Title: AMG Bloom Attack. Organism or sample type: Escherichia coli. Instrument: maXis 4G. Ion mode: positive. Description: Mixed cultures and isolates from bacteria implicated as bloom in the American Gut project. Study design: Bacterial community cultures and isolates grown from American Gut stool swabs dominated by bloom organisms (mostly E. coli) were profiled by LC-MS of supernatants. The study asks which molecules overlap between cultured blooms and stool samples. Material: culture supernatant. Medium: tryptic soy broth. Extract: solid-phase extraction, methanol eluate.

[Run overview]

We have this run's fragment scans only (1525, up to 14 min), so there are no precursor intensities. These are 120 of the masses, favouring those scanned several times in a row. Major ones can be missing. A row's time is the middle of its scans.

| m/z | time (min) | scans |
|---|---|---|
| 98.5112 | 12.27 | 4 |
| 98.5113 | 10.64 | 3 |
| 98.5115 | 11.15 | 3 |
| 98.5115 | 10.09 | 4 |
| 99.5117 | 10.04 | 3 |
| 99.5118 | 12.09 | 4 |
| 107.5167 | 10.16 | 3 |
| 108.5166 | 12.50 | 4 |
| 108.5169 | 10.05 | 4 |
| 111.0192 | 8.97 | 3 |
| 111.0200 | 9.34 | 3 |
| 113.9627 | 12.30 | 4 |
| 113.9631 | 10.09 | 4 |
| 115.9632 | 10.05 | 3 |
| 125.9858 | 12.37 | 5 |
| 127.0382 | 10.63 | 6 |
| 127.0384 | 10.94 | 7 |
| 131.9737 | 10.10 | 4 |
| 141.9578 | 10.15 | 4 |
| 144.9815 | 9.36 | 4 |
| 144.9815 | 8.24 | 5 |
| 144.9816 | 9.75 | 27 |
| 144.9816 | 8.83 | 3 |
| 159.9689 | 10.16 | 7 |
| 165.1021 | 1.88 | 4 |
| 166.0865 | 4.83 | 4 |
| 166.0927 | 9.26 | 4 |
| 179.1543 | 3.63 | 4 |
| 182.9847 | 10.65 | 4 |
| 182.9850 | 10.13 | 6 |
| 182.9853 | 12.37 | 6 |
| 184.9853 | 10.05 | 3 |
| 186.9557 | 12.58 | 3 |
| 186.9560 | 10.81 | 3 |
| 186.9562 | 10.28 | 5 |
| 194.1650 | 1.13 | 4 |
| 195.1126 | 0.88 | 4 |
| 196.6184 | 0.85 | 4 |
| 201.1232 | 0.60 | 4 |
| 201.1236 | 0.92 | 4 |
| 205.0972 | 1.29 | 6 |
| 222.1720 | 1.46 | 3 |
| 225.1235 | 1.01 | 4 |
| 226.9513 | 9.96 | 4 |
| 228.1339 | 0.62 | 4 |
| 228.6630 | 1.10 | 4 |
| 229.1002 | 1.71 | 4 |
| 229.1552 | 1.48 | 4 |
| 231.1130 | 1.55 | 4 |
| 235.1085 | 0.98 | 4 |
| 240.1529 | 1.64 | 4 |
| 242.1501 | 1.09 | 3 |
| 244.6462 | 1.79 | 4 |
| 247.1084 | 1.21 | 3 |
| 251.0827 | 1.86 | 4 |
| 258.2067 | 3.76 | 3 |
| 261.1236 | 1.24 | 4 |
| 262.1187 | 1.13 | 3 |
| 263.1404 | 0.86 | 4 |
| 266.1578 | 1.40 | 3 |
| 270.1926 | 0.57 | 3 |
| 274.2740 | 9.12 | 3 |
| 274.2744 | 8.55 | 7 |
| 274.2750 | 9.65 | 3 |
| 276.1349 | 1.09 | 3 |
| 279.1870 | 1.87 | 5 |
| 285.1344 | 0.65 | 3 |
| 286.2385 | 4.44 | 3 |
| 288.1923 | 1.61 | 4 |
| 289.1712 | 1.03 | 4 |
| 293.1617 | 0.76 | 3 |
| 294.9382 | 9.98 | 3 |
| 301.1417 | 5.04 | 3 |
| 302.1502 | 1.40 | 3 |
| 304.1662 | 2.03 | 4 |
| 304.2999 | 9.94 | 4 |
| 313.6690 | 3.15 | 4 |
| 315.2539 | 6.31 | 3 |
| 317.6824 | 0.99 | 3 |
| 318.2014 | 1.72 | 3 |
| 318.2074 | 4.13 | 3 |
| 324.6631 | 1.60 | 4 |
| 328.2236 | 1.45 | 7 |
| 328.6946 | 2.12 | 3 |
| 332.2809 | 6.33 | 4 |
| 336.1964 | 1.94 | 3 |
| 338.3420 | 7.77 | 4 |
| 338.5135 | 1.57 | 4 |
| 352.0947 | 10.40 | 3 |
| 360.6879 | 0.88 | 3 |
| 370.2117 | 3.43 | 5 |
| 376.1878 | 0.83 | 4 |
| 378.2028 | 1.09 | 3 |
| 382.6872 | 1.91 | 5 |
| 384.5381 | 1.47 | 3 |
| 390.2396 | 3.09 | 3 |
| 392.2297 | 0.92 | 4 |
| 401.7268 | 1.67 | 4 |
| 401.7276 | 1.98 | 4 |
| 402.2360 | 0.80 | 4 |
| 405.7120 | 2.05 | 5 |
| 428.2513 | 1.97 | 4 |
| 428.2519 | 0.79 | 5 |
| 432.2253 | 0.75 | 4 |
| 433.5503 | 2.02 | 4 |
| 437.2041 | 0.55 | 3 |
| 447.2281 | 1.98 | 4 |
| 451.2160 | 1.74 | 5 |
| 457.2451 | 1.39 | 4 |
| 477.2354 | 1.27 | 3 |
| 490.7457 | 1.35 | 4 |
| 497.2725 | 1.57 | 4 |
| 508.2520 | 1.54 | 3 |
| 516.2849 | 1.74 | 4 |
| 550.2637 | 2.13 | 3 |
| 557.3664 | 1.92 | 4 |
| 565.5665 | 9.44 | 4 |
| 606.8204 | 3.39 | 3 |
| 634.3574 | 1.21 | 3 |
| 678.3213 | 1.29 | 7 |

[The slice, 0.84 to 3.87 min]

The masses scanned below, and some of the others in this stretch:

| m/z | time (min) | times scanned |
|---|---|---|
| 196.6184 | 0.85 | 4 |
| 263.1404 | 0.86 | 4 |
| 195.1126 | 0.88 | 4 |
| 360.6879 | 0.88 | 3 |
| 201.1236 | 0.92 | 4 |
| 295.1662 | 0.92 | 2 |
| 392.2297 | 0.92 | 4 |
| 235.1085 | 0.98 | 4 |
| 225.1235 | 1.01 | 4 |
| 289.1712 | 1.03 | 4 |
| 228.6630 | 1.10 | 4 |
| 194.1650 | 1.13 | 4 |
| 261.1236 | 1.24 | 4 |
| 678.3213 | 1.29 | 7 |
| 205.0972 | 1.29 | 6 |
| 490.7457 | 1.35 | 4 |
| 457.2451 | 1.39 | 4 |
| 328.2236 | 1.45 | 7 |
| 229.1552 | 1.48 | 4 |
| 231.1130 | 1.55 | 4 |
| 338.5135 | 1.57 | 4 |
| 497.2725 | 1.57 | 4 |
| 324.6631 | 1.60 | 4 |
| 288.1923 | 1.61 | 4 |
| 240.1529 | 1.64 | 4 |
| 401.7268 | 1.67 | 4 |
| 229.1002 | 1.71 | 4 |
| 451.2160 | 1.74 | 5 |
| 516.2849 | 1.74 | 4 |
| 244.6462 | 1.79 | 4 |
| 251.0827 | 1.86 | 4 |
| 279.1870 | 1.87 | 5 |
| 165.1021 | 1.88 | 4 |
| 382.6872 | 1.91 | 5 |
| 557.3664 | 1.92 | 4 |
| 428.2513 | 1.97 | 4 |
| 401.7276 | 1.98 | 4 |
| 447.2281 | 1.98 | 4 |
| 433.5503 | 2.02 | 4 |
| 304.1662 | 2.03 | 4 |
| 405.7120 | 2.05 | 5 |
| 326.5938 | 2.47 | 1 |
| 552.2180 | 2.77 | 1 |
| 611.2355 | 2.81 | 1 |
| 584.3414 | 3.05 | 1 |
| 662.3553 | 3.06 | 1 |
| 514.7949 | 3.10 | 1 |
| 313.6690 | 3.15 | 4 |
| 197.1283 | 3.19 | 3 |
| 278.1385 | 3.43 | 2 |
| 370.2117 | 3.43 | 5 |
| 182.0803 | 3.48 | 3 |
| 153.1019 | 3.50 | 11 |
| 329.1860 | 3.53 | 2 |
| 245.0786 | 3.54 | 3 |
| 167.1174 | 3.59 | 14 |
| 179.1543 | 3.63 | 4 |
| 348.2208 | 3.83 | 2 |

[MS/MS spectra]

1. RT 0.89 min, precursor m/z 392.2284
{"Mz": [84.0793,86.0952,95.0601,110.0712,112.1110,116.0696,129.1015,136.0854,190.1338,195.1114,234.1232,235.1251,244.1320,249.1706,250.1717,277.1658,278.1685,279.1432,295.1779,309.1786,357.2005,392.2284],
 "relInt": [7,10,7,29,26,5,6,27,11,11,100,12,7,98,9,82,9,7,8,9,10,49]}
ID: Small ions: 112.1110 C7H14N+, 95.0601 C5H7N2+, 86.0952 C5H12N+, 84.0793 C5H10N+. No confident formula. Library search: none.

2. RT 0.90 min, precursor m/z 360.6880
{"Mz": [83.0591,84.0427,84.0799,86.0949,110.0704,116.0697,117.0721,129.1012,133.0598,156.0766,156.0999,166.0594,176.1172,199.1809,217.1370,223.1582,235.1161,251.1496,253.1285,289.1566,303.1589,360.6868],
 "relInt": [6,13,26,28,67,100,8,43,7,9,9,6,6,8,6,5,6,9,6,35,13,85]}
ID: Small ions: 116.0697 C5H10NO2+, 86.0949 C5H12N+, 84.0799 C5H10N+. No confident formula. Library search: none.

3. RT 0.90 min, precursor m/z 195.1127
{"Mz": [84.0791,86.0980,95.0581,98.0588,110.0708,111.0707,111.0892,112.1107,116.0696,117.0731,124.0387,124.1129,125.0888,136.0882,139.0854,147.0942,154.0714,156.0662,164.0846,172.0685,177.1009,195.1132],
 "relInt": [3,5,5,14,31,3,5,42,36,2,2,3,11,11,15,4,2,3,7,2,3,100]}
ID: Ion formula probably C10H15N2O2+.
Peaks:
- 195.1132 = C10H15N2O2+ (precursor)
- 177.1009 = C10H13N2O+ (H2O lost)
- 139.0854 = C7H11N2O+ (C3H4O lost)
- 124.1129 = C8H14N+ (C2HNO2 lost)
- 124.0387 = C6H6NO2+ (C4H9N lost)
- 116.0696 = C5H10NO2+ (C5H5N lost)
- 112.1107 = C7H14N+ (C3HNO2 lost)
- 98.0588 = C5H8NO+ (C5H7NO lost)
- 84.0791 = C5H10N+
Candidates, with the chance of each:
- O=C1C2CCCN2C(=O)C2CCCN12 as [M+H]+ (34%)
- C=CCC1NC(=O)C2CCCN2C1=O as [M+H]+ (4%)
- 3,6-bis(prop-2-enyl)piperazine-2,5-dione, C=CCC1NC(=O)C(CC=C)NC1=O as [M+H]+ (3%)
- Pro-Pro, O=C(O)C1CCCN1C(=O)C1CCCN1 as [M+H-H2O]+ (3%)
- none of these (56%)

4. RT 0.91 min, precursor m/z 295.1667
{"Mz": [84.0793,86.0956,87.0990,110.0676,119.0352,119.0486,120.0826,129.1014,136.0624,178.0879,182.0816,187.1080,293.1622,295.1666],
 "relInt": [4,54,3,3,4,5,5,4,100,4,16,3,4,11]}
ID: Likely H-Leu-Tyr-OH, CC(C)CC(N)C(=O)NC(Cc1ccc(O)cc1)C(=O)O or a close isomer (C15H22N2O4, [M+H]+). Class: Carboxylic acids and derivatives.
Peaks:
- 182.0816 = C9H12NO3+
- 119.0486 = C8H7O+
- 86.0956 = C5H12N+
- 84.0793 = C5H10N+
Candidates for C15H22N2O4 [M+H]+, with the chance of each:
- H-Leu-Tyr-OH, CC(C)CC(N)C(=O)NC(Cc1ccc(O)cc1)C(=O)O (25%)
- Ile-Tyr, CCC(C)C(N)C(=O)NC(Cc1ccc(O)cc1)C(=O)O (13%)
- none of these (62%)

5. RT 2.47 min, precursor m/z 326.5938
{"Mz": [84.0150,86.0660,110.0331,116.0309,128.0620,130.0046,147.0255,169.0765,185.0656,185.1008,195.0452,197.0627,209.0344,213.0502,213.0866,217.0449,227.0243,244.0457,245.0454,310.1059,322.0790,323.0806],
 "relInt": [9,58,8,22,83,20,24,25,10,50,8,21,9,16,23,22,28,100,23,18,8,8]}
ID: Small ions: 110.0331 C4H4N3O+. No confident formula. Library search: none.

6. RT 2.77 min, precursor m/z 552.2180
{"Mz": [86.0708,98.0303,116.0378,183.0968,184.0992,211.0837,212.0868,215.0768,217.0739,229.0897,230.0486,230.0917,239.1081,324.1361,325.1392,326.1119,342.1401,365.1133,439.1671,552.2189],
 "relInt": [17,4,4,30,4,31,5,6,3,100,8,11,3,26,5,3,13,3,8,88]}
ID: Formula candidates: C25H34N3O11+ 0.30. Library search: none.

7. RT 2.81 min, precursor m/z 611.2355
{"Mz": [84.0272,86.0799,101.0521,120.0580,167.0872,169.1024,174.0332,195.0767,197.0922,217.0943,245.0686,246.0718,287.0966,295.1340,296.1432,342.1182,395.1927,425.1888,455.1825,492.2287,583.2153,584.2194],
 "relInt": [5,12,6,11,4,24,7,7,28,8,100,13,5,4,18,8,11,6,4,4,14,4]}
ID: Formula only (level 4): C33H33F3N2O6, [M+H]+.
Peaks:
- 245.0686 = C16H9N2O+
- 101.0521 = C4H6FN2+

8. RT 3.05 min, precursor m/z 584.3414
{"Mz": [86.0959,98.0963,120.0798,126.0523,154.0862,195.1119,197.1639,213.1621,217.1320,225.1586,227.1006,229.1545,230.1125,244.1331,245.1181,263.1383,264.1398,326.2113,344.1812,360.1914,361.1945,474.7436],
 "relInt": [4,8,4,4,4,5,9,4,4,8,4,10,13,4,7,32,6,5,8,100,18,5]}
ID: Ion C31H46N5O6+, likely [M+H]+ of C31H45N5O6; structure open. Class: Polypeptides.
Peaks:
- 326.2113 = C21H28NO2+
- 263.1383 = C14H19N2O3+
- 245.1181 = C15H17O3+
- 230.1125 = C9H16N3O4+
- 229.1545 = C11H21N2O3+
- 227.1006 = C10H15N2O4+
- 225.1586 = C12H21N2O2+
- 197.1639 = C11H21N2O+
- 195.1119 = C10H15N2O2+
- 120.0798 = C8H10N+
- 98.0963 = C6H12N+

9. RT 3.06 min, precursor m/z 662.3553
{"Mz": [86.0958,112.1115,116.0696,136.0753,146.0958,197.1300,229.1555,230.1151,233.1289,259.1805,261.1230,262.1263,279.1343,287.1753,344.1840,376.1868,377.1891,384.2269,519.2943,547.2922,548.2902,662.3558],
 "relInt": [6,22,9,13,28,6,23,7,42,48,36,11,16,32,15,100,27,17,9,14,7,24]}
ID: Small ions: 116.0696 C5H10NO2+, 112.1115 C7H14N+, 86.0958 C5H12N+. No confident formula. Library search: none.

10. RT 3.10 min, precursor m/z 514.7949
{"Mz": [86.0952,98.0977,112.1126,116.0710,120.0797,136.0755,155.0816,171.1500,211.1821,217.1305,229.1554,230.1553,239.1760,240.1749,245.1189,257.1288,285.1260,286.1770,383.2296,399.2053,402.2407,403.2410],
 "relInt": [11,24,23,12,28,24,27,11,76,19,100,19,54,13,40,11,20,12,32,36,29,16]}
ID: Small ions: 171.1500 C9H19N2O+, 116.0710 C5H10NO2+, 112.1126 C7H14N+, 86.0952 C5H12N+. No confident formula. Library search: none.

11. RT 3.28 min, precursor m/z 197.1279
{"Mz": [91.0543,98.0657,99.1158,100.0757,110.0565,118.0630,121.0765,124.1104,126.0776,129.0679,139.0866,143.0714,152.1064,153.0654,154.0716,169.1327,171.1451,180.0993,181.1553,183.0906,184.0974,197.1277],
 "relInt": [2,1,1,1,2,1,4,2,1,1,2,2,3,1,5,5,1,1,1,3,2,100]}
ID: Ion formula probably C10H17N2O2+.
Peaks:
- 197.1277 = C10H17N2O2+ (precursor)
- 169.1327 = C9H17N2O+ (CO lost)
- 153.0654 = C7H9N2O2+ (C3H8 lost)
- 152.1064 = C9H14NO+ (CH3NO lost)
- 139.0866 = C7H11N2O+ (C3H6O lost)
- 124.1104 = C8H14N+ (C2H3NO2 lost)
- 121.0765 = C7H9N2+ (C3H8O2 lost)
- 100.0757 = C5H10NO+ (C5H7NO lost)
- 99.1158 = C7H15+ (C3H2N2O2 lost)
- 91.0543 = C7H7+

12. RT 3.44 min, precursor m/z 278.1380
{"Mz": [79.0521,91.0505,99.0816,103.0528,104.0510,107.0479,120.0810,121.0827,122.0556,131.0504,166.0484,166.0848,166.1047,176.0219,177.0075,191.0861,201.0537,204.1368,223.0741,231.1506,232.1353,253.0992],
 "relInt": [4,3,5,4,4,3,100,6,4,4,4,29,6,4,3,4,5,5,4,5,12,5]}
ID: Ion C15H20NO4+, likely [M+H]+ of C15H19NO4; structure open. Class: Carboxylic acids and derivatives.
Peaks:
- 204.1368 = C13H18NO+ (C2H2O3 lost)
- 201.0537 = C12H9O3+
- 166.0848 = C9H12NO2+
- 120.0810 = C8H10N+
- 99.0816 = C6H11O+

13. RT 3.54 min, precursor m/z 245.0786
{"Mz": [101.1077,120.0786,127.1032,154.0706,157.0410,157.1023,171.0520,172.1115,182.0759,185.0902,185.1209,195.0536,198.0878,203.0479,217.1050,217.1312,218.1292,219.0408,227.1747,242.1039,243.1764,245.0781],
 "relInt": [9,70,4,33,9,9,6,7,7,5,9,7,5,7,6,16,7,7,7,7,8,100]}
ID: Ion formula probably C12H14NaO4+. Another ion of the same compound would help confirm this.

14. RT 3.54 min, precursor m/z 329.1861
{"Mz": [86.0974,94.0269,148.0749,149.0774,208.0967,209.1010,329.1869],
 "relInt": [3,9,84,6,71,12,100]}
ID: Ion formula probably C19H25N2O3+.
Peaks:
- 329.1869 = C19H25N2O3+ (precursor)
- 208.0967 = C11H14NO3+
- 148.0749 = C9H10NO+
- 94.0269 = C5H4NO+

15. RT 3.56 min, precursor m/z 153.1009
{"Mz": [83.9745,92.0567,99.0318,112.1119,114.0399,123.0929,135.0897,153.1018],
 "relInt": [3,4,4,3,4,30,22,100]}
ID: Ion formula probably C8H13N2O+. This scan alone may not settle the call.

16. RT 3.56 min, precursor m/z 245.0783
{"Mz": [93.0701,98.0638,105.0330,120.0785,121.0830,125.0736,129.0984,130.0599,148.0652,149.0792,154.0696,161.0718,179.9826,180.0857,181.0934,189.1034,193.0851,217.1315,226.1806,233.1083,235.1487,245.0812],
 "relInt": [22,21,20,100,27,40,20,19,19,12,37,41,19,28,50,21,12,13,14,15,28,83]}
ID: The ion is C12H14NaO4+. Another ion of the same compound would help confirm this.

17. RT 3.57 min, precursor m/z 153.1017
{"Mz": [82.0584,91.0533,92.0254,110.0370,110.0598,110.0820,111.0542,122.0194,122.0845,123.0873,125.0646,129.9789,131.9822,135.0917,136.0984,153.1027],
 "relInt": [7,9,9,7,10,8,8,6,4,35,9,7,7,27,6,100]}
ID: Ion formula probably C8H13N2O+.
Peaks:
- 153.1027 = C8H13N2O+ (precursor)
- 135.0917 = C8H11N2+ (H2O lost)
- 111.0542 = C5H7N2O+ (C3H6 lost)
- 110.0598 = C6H8NO+ (C2H5N lost)
- 91.0533 = C7H7+ (CH6N2O lost)
Candidates for C8H12N2O [M+H]+, with the chance of each:
- 2-(6-amino-4-methyl-2-pyridinyl)ethanol, Cc1cc(N)nc(CCO)c1 (6%)
- CCc1cncc(CCO)n1 (in silico) (4%)
- Cc1cnc(CCO)c(C)n1 (in silico) (3%)
- none of these (87%)

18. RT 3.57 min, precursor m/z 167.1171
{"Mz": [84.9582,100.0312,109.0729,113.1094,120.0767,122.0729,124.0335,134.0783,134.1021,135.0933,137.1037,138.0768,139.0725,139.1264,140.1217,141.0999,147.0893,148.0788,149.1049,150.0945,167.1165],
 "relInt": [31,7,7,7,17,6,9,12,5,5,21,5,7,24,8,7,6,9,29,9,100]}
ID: Ion formula probably C9H15N2O+. This scan alone may not settle the call.

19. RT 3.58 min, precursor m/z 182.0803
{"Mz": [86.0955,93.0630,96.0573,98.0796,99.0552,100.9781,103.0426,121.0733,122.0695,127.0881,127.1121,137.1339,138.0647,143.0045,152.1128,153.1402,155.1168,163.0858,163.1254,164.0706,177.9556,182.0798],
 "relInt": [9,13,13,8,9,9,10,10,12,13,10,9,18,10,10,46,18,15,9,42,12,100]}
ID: Ion formula probably C9H12NO3+. This scan alone may not settle the call.

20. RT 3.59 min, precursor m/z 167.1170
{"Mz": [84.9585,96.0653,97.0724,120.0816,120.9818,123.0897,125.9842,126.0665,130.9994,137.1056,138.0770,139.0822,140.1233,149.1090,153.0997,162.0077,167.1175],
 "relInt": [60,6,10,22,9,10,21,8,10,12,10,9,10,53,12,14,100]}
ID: Ion formula probably C9H15N2O+. This scan alone may not settle the call.

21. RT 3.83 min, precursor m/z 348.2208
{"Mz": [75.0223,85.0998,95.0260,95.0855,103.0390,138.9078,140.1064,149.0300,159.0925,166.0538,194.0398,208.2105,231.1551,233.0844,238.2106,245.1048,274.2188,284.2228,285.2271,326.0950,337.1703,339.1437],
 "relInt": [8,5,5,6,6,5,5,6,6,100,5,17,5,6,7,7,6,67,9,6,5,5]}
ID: Ion C17H34NO4S+, likely [M+H]+ of C17H33NO4S; structure open. Class: Carboxylic acids and derivatives.
Peaks:
- 284.2228 = C16H30NO3+ (CH4OS lost)
- 274.2188 = C15H32NOS+ (C2H2O3 lost)
- 233.0844 = C10H17O4S+
- 166.0538 = C5H12NO3S+
- 140.1064 = C8H14NO+
- 103.0390 = C4H7O3+
- 95.0855 = C7H11+
- 85.0998 = C6H13+
Candidates for C17H33NO4S [M+H]+, with the chance of each:
- 2-(dodecanoylamino)-4-methylsulfinylbutanoic acid, CCCCCCCCCCCC(=O)NC(CCS(C)=O)C(=O)O (in silico) (15%)
- none of these (85%)

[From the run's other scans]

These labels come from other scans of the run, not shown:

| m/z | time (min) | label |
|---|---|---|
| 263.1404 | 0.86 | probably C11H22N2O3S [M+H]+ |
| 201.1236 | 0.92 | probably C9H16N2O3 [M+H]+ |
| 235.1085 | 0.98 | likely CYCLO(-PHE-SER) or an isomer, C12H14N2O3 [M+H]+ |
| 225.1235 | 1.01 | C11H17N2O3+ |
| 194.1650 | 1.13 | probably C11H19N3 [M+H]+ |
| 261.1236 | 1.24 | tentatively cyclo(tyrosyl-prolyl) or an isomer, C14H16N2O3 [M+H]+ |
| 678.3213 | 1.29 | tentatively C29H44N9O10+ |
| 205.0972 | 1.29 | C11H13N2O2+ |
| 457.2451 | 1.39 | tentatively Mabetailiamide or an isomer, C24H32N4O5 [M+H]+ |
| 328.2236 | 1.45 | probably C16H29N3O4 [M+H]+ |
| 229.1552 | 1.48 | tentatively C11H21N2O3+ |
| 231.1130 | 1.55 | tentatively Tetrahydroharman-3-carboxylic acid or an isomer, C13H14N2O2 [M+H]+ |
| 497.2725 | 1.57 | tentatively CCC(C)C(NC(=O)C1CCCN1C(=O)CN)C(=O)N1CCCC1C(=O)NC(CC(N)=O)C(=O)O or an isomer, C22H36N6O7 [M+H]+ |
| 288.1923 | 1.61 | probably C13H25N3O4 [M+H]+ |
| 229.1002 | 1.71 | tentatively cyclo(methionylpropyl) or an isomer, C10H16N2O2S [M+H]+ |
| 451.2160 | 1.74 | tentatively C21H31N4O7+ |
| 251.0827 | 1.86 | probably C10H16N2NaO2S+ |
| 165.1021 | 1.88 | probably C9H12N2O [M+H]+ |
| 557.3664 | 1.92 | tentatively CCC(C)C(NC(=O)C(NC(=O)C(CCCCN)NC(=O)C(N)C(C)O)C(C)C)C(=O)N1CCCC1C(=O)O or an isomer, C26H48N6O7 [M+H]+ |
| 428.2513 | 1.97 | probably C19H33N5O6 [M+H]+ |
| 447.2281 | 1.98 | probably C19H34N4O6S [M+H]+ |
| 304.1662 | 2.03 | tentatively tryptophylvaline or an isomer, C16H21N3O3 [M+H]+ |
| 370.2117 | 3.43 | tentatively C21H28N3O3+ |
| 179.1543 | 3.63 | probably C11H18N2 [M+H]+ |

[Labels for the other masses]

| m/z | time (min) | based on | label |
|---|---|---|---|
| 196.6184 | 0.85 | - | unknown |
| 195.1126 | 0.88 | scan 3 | tentatively C10H15N2O2+ |
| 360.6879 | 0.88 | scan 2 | unknown |
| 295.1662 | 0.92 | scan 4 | likely H-Leu-Tyr-OH or an isomer, C15H22N2O4 [M+H]+ |
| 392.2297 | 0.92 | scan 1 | unknown |
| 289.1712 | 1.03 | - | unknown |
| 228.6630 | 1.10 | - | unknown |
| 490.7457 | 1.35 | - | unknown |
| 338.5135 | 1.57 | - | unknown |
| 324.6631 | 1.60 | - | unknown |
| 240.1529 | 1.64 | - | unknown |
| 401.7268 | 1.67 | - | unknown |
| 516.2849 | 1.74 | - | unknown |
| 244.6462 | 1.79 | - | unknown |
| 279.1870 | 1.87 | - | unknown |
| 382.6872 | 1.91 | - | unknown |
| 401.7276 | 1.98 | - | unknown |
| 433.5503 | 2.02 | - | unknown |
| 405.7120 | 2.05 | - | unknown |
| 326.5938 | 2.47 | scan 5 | unknown |
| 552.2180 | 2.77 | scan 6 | unknown |
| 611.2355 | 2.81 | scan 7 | probably C33H33F3N2O6 [M+H]+ |
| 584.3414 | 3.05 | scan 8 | probably C31H45N5O6 [M+H]+ |
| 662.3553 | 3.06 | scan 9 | unknown |
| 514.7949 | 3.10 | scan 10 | unknown |
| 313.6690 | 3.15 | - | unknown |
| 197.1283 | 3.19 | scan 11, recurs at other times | tentatively C10H17N2O2+ (perhaps background, or a peak's tail) |
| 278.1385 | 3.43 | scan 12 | probably C15H19NO4 [M+H]+ |
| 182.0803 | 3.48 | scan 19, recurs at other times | tentatively C9H12NO3+ (perhaps background, or a peak's tail) |
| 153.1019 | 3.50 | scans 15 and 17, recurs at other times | tentatively C8H13N2O+ (perhaps background, or a peak's tail) |
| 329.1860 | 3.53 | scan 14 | tentatively C19H25N2O3+ |
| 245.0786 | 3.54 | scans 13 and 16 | tentatively C12H14NaO4+ |
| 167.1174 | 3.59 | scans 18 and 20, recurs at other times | tentatively C9H15N2O+ (perhaps background, or a peak's tail) |
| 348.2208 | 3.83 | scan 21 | probably C17H33NO4S [M+H]+ |